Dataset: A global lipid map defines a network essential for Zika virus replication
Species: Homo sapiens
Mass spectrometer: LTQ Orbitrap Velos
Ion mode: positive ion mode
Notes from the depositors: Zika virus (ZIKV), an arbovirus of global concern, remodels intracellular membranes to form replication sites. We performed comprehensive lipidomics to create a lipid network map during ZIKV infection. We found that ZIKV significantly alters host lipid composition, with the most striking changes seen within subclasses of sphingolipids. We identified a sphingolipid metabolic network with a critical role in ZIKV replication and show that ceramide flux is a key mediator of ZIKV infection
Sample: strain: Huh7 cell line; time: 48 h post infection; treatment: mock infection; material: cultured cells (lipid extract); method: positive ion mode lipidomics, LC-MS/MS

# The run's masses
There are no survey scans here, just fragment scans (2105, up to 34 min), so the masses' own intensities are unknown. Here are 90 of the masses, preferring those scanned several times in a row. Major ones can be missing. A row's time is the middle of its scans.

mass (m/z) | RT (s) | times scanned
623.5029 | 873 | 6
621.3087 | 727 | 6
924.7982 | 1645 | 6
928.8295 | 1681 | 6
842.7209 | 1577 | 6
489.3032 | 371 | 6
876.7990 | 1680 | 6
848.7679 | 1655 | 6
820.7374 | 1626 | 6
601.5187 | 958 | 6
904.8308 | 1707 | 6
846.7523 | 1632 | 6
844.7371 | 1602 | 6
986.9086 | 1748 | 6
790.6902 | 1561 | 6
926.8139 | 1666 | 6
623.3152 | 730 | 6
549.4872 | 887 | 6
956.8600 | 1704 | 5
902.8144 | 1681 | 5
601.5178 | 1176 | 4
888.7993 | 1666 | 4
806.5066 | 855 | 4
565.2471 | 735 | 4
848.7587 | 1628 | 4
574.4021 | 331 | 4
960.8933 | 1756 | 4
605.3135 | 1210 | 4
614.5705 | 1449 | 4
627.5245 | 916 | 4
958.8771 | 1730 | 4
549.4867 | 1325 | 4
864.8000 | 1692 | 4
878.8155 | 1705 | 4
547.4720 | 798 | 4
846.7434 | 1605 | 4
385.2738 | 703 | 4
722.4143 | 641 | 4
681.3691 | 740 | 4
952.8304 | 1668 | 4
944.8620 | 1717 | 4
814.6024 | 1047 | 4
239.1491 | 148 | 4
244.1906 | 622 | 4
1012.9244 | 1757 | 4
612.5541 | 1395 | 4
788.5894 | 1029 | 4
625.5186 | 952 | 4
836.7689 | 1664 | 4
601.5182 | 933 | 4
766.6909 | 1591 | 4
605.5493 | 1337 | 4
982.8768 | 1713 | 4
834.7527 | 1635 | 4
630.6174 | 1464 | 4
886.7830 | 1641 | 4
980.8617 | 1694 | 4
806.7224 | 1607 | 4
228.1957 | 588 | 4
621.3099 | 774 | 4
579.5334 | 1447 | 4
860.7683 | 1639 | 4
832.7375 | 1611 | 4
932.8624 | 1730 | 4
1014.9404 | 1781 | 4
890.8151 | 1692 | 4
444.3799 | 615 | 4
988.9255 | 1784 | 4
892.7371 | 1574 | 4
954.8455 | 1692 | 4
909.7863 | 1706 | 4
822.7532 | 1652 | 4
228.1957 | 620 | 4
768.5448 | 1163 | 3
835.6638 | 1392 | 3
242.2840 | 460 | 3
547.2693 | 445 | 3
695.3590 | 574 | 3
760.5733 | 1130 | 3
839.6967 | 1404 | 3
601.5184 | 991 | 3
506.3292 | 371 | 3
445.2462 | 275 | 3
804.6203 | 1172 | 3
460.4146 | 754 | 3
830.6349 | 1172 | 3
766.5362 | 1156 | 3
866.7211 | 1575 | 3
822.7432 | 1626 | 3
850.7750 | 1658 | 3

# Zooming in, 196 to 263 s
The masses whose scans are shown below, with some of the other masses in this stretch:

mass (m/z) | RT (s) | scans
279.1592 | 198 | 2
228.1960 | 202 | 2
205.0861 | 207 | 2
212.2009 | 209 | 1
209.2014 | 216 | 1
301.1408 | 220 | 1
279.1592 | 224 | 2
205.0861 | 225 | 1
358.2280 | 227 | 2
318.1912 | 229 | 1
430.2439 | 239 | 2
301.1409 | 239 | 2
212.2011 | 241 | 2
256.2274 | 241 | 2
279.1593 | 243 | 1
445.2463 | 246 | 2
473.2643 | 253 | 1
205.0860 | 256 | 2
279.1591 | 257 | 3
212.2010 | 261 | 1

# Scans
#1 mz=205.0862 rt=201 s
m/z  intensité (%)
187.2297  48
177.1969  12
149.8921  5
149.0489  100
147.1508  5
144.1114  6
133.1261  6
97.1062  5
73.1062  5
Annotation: Reads as inorganic or metal-containing ion. A better scan would help confirm this.

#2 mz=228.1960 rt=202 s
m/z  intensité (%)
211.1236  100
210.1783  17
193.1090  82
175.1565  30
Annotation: Best ion formula, uncertain: C13H26NO2+. A better scan would help confirm this. Some main peaks are unassigned, so the spectrum may be mixed.

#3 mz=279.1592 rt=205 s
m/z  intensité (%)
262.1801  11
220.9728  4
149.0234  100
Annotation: Likely formula C16H22O4 ([M+H]+, ion C16H23O4+). Class: Benzene and substituted derivatives.
Fragment ions: m/z 149.0234 C8H5O3+

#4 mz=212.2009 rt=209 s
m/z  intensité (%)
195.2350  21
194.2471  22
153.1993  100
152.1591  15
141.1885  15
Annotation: Best ion formula, uncertain: C13H26NO+. Some main peaks are unassigned, so the spectrum may be mixed.

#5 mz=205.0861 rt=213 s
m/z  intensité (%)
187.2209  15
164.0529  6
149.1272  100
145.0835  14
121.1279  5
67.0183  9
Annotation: Best ion formula, uncertain: C12H13O3+. A better scan would help confirm this. Some main peaks are unassigned, so the spectrum may be mixed.

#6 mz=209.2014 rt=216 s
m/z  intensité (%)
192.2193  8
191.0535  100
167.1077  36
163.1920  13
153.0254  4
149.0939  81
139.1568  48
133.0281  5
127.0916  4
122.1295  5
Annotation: Reads as siloxane background ion. A better scan would help confirm this.

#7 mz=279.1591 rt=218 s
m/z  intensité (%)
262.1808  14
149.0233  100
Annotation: Likely formula C16H22O4 ([M+H]+, ion C16H23O4+). Class: Benzene and substituted derivatives. A better scan would help confirm this.
Fragment ions: m/z 149.0233 C8H5O3+

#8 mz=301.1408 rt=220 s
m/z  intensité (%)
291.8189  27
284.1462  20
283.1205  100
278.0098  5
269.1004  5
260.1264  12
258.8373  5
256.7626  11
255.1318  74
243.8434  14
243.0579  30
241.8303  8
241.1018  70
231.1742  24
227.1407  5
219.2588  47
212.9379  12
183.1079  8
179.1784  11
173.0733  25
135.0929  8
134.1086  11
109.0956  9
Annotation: Ion formula C16H22NaO4+; adduct and structure open. Another ion of the same compound would help confirm this. Some main peaks are unassigned, so the spectrum may be mixed.

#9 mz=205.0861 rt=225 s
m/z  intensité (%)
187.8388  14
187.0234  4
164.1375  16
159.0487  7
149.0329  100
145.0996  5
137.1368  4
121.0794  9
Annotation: Best ion formula, uncertain: C12H13O3+. A better scan would help confirm this. Some main peaks are unassigned, so the spectrum may be mixed.

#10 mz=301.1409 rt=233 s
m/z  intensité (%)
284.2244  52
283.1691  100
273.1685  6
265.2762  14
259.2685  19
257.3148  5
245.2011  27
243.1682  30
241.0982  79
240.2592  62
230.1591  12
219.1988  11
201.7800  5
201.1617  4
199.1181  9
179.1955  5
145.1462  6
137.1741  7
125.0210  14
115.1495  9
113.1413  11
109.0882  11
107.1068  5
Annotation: Ion formula C16H22NaO4+; adduct and structure open. Another ion of the same compound would help confirm this. Some main peaks are unassigned, so the spectrum may be mixed.

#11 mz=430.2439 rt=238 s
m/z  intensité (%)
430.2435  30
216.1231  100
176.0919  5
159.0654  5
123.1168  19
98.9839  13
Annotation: Tentatively COC(=O)CCC(=O)OCCN1C(C)(C)CC(OC(=O)CCC(=O)OC)CC1(C)C (C21H35NO8, [M+H]+). Class: Carboxylic acids and derivatives.
Fragment ions: m/z 430.2435 precursor | m/z 216.1231 C10H18NO4+ | m/z 176.0919 C7H14NO4+ | m/z 159.0654 C7H11O4+ | m/z 123.1168 C9H15+
Structure candidates for C21H35NO8 [M+H]+, most likely first: 0.69 COC(=O)CCC(=O)OCCN1C(C)(C)CC(OC(=O)CCC(=O)OC)CC1(C)C | 0.03 CC1(C)CC(OC(=O)CCCC(=O)O)CC(C)(C)N1CCOC(=O)CCCC(=O)O (in silico) | 0.28 other

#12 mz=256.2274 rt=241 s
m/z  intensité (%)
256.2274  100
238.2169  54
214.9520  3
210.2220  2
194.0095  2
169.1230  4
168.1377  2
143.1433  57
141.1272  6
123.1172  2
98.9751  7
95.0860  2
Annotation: Likely formula C15H29NO2 ([M+H]+, ion C15H30NO2+).
Fragment ions: m/z 256.2274 precursor | m/z 238.2169 C15H28NO+ (H2O lost) | m/z 210.2220 C14H28N+ (CH2O2 lost) | m/z 169.1230 C10H17O2+ (C5H13N lost) | m/z 168.1377 C10H18NO+ (C5H12O lost) | m/z 143.1433 C9H19O+ | m/z 141.1272 C9H17O+ | m/z 123.1172 C9H15+ | m/z 95.0860 C7H11+

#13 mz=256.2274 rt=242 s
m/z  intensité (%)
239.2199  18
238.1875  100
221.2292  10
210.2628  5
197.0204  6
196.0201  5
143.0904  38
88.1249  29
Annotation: Best ion formula, uncertain: C15H30NO2+. A better scan would help confirm this. Some main peaks are unassigned, so the spectrum may be mixed.

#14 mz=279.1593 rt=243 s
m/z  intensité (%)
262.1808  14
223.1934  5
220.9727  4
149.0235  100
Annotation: Best ion formula, uncertain: C16H23O4+. Class: Benzene and substituted derivatives. A better scan would help confirm this.
Fragment ions: m/z 149.0235 C8H5O3+
Structure candidates for C16H22O4 [M+H]+, most likely first: 0.18 Dibutyl phthalate, CCCCOC(=O)c1ccccc1C(=O)OCCCC | 0.05 Diisobutyl phthalate, CC(C)COC(=O)c1ccccc1C(=O)OCC(C)C | 0.04 Octyl hydrogen phthalate, CCCCCCCCOC(=O)c1ccccc1C(=O)O | 0.73 other

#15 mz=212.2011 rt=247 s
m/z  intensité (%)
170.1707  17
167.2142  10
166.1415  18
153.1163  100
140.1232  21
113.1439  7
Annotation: Best ion formula, uncertain: C13H26NO+. A better scan would help confirm this.

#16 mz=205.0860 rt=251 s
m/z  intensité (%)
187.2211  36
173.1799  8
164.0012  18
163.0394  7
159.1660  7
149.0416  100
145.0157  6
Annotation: Reads as inorganic or metal-containing ion. A better scan would help confirm this.

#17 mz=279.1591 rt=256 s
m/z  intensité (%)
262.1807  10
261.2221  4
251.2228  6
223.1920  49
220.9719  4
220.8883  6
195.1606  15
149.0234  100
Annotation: Likely formula C16H22O4 ([M+H]+, ion C16H23O4+). Class: Benzene and substituted derivatives.
Fragment ions: m/z 149.0234 C8H5O3+
Structure candidates for C16H22O4 [M+H]+, most likely first: 0.14 Dibutyl phthalate, CCCCOC(=O)c1ccccc1C(=O)OCCCC | 0.86 other

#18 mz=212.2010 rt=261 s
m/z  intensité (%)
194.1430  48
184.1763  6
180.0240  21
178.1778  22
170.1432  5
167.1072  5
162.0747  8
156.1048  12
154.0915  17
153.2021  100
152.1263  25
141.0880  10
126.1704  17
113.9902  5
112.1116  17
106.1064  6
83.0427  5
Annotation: Best ion formula, uncertain: C13H26NO+. A better scan would help confirm this. Some main peaks are unassigned, so the spectrum may be mixed.

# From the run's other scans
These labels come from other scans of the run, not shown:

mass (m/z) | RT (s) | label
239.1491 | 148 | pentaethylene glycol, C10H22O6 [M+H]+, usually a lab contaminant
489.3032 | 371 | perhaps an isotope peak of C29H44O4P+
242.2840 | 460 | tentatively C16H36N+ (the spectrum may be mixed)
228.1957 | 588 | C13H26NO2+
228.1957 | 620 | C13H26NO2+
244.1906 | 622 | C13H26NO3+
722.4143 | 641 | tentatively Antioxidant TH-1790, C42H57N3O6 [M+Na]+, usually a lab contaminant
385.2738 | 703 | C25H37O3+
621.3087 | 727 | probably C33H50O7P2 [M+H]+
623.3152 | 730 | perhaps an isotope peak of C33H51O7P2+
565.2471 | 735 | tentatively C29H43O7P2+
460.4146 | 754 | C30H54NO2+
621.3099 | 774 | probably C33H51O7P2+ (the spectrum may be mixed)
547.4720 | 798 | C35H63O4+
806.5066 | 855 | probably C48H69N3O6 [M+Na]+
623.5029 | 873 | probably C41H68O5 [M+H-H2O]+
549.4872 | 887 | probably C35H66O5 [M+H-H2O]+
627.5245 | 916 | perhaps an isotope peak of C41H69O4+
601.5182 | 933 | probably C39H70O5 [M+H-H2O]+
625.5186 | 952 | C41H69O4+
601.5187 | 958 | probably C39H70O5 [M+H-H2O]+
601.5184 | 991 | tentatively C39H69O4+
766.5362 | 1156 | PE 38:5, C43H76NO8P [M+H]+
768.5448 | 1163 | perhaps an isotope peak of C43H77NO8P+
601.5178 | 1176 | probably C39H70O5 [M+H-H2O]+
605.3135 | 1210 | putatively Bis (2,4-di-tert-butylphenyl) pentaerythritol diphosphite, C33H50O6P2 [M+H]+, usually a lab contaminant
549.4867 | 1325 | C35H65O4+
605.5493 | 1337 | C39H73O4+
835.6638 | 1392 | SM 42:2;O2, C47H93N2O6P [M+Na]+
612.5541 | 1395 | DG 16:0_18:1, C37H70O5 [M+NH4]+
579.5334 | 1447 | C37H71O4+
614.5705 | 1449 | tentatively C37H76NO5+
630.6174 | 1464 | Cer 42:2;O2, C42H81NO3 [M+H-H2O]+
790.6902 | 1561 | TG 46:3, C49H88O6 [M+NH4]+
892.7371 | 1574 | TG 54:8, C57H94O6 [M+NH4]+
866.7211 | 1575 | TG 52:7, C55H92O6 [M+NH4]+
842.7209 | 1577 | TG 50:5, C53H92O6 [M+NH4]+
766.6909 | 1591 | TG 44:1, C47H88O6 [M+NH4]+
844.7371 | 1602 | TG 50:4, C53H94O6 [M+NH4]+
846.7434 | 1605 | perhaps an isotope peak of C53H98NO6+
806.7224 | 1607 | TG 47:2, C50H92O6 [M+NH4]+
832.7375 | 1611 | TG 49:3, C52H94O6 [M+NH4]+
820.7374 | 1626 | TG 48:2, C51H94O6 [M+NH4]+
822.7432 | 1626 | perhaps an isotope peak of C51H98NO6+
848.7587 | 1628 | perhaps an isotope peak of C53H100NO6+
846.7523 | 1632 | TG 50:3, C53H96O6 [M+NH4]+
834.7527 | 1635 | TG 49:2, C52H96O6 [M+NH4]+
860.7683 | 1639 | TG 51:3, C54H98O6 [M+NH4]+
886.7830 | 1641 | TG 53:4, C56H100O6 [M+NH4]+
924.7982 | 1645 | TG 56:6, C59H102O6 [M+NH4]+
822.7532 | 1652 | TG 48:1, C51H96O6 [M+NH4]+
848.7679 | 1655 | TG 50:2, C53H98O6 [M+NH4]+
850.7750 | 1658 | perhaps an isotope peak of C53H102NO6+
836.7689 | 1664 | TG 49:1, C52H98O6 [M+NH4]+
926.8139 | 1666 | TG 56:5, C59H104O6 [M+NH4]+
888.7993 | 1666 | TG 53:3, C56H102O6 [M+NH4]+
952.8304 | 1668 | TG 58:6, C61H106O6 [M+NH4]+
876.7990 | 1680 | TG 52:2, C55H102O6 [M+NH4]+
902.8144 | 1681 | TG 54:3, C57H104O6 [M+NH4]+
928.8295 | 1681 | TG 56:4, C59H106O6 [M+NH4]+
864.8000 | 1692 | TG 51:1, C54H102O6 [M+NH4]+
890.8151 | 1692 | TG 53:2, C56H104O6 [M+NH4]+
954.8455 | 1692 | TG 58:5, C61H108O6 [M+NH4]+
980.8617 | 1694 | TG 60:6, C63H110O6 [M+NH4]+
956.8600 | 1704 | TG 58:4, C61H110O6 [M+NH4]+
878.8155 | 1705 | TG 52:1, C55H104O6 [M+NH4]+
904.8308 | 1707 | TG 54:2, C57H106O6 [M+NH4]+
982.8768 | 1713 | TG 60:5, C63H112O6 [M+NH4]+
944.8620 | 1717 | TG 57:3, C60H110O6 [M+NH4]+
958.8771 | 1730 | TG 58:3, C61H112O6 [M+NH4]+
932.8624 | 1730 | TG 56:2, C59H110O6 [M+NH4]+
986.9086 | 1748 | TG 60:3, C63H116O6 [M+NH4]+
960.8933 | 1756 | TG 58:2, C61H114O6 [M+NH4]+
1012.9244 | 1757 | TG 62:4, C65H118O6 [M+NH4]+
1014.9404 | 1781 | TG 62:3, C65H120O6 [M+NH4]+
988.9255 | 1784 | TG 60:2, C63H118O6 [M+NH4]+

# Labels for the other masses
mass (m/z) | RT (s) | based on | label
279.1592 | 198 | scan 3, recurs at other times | probably C16H22O4 [M+H]+ (perhaps background, or a peak's tail)
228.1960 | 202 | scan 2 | tentatively C13H26NO2+ (the spectrum may be mixed)
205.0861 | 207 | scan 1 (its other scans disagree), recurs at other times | probably an inorganic or metal-containing ion (perhaps background, or a peak's tail)
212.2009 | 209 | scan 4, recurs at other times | tentatively C13H26NO+ (the spectrum may be mixed) (perhaps background, or a peak's tail)
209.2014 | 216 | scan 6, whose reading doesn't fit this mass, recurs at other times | not assigned (perhaps background, or a peak's tail)
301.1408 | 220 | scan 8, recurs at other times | probably C16H22NaO4+ (the spectrum may be mixed) (perhaps background, or a peak's tail)
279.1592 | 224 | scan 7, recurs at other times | probably C16H22O4 [M+H]+ (perhaps background, or a peak's tail)
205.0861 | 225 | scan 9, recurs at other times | tentatively C12H13O3+ (the spectrum may be mixed) (perhaps background, or a peak's tail)
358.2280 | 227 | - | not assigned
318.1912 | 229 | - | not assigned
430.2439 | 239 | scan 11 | tentatively COC(=O)CCC(=O)OCCN1C(C)(C)CC(OC(=O)CCC(=O)OC)CC1(C)C, C21H35NO8 [M+H]+, usually a lab contaminant
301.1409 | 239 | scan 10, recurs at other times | probably C16H22NaO4+ (the spectrum may be mixed) (perhaps background, or a peak's tail)
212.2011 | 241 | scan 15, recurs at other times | tentatively C13H26NO+ (perhaps background, or a peak's tail)
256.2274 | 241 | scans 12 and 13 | probably C15H29NO2 [M+H]+
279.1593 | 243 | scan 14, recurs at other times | tentatively C16H23O4+ (perhaps background, or a peak's tail)
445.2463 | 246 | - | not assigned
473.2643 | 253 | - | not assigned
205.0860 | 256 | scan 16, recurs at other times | probably an inorganic or metal-containing ion (perhaps background, or a peak's tail)
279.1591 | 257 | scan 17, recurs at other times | probably C16H22O4 [M+H]+ (perhaps background, or a peak's tail)
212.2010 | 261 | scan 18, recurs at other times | tentatively C13H26NO+ (the spectrum may be mixed) (perhaps background, or a peak's tail)
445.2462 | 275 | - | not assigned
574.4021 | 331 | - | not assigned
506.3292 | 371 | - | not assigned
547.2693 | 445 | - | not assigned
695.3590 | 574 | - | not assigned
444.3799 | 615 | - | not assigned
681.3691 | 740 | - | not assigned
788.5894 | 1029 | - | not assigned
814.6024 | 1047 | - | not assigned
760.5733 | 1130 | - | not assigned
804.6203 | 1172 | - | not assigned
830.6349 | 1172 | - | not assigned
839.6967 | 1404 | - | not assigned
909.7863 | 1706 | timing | probably [M+Na]+ of the molecule that gives 904.8308 (TG 54:2)

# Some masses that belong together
- At 1707 s, 2 masses probably come from one molecule, TG 54:2 (C57H106O6): 904.8308 [M+NH4]+ and 909.7863 [M+Na]+.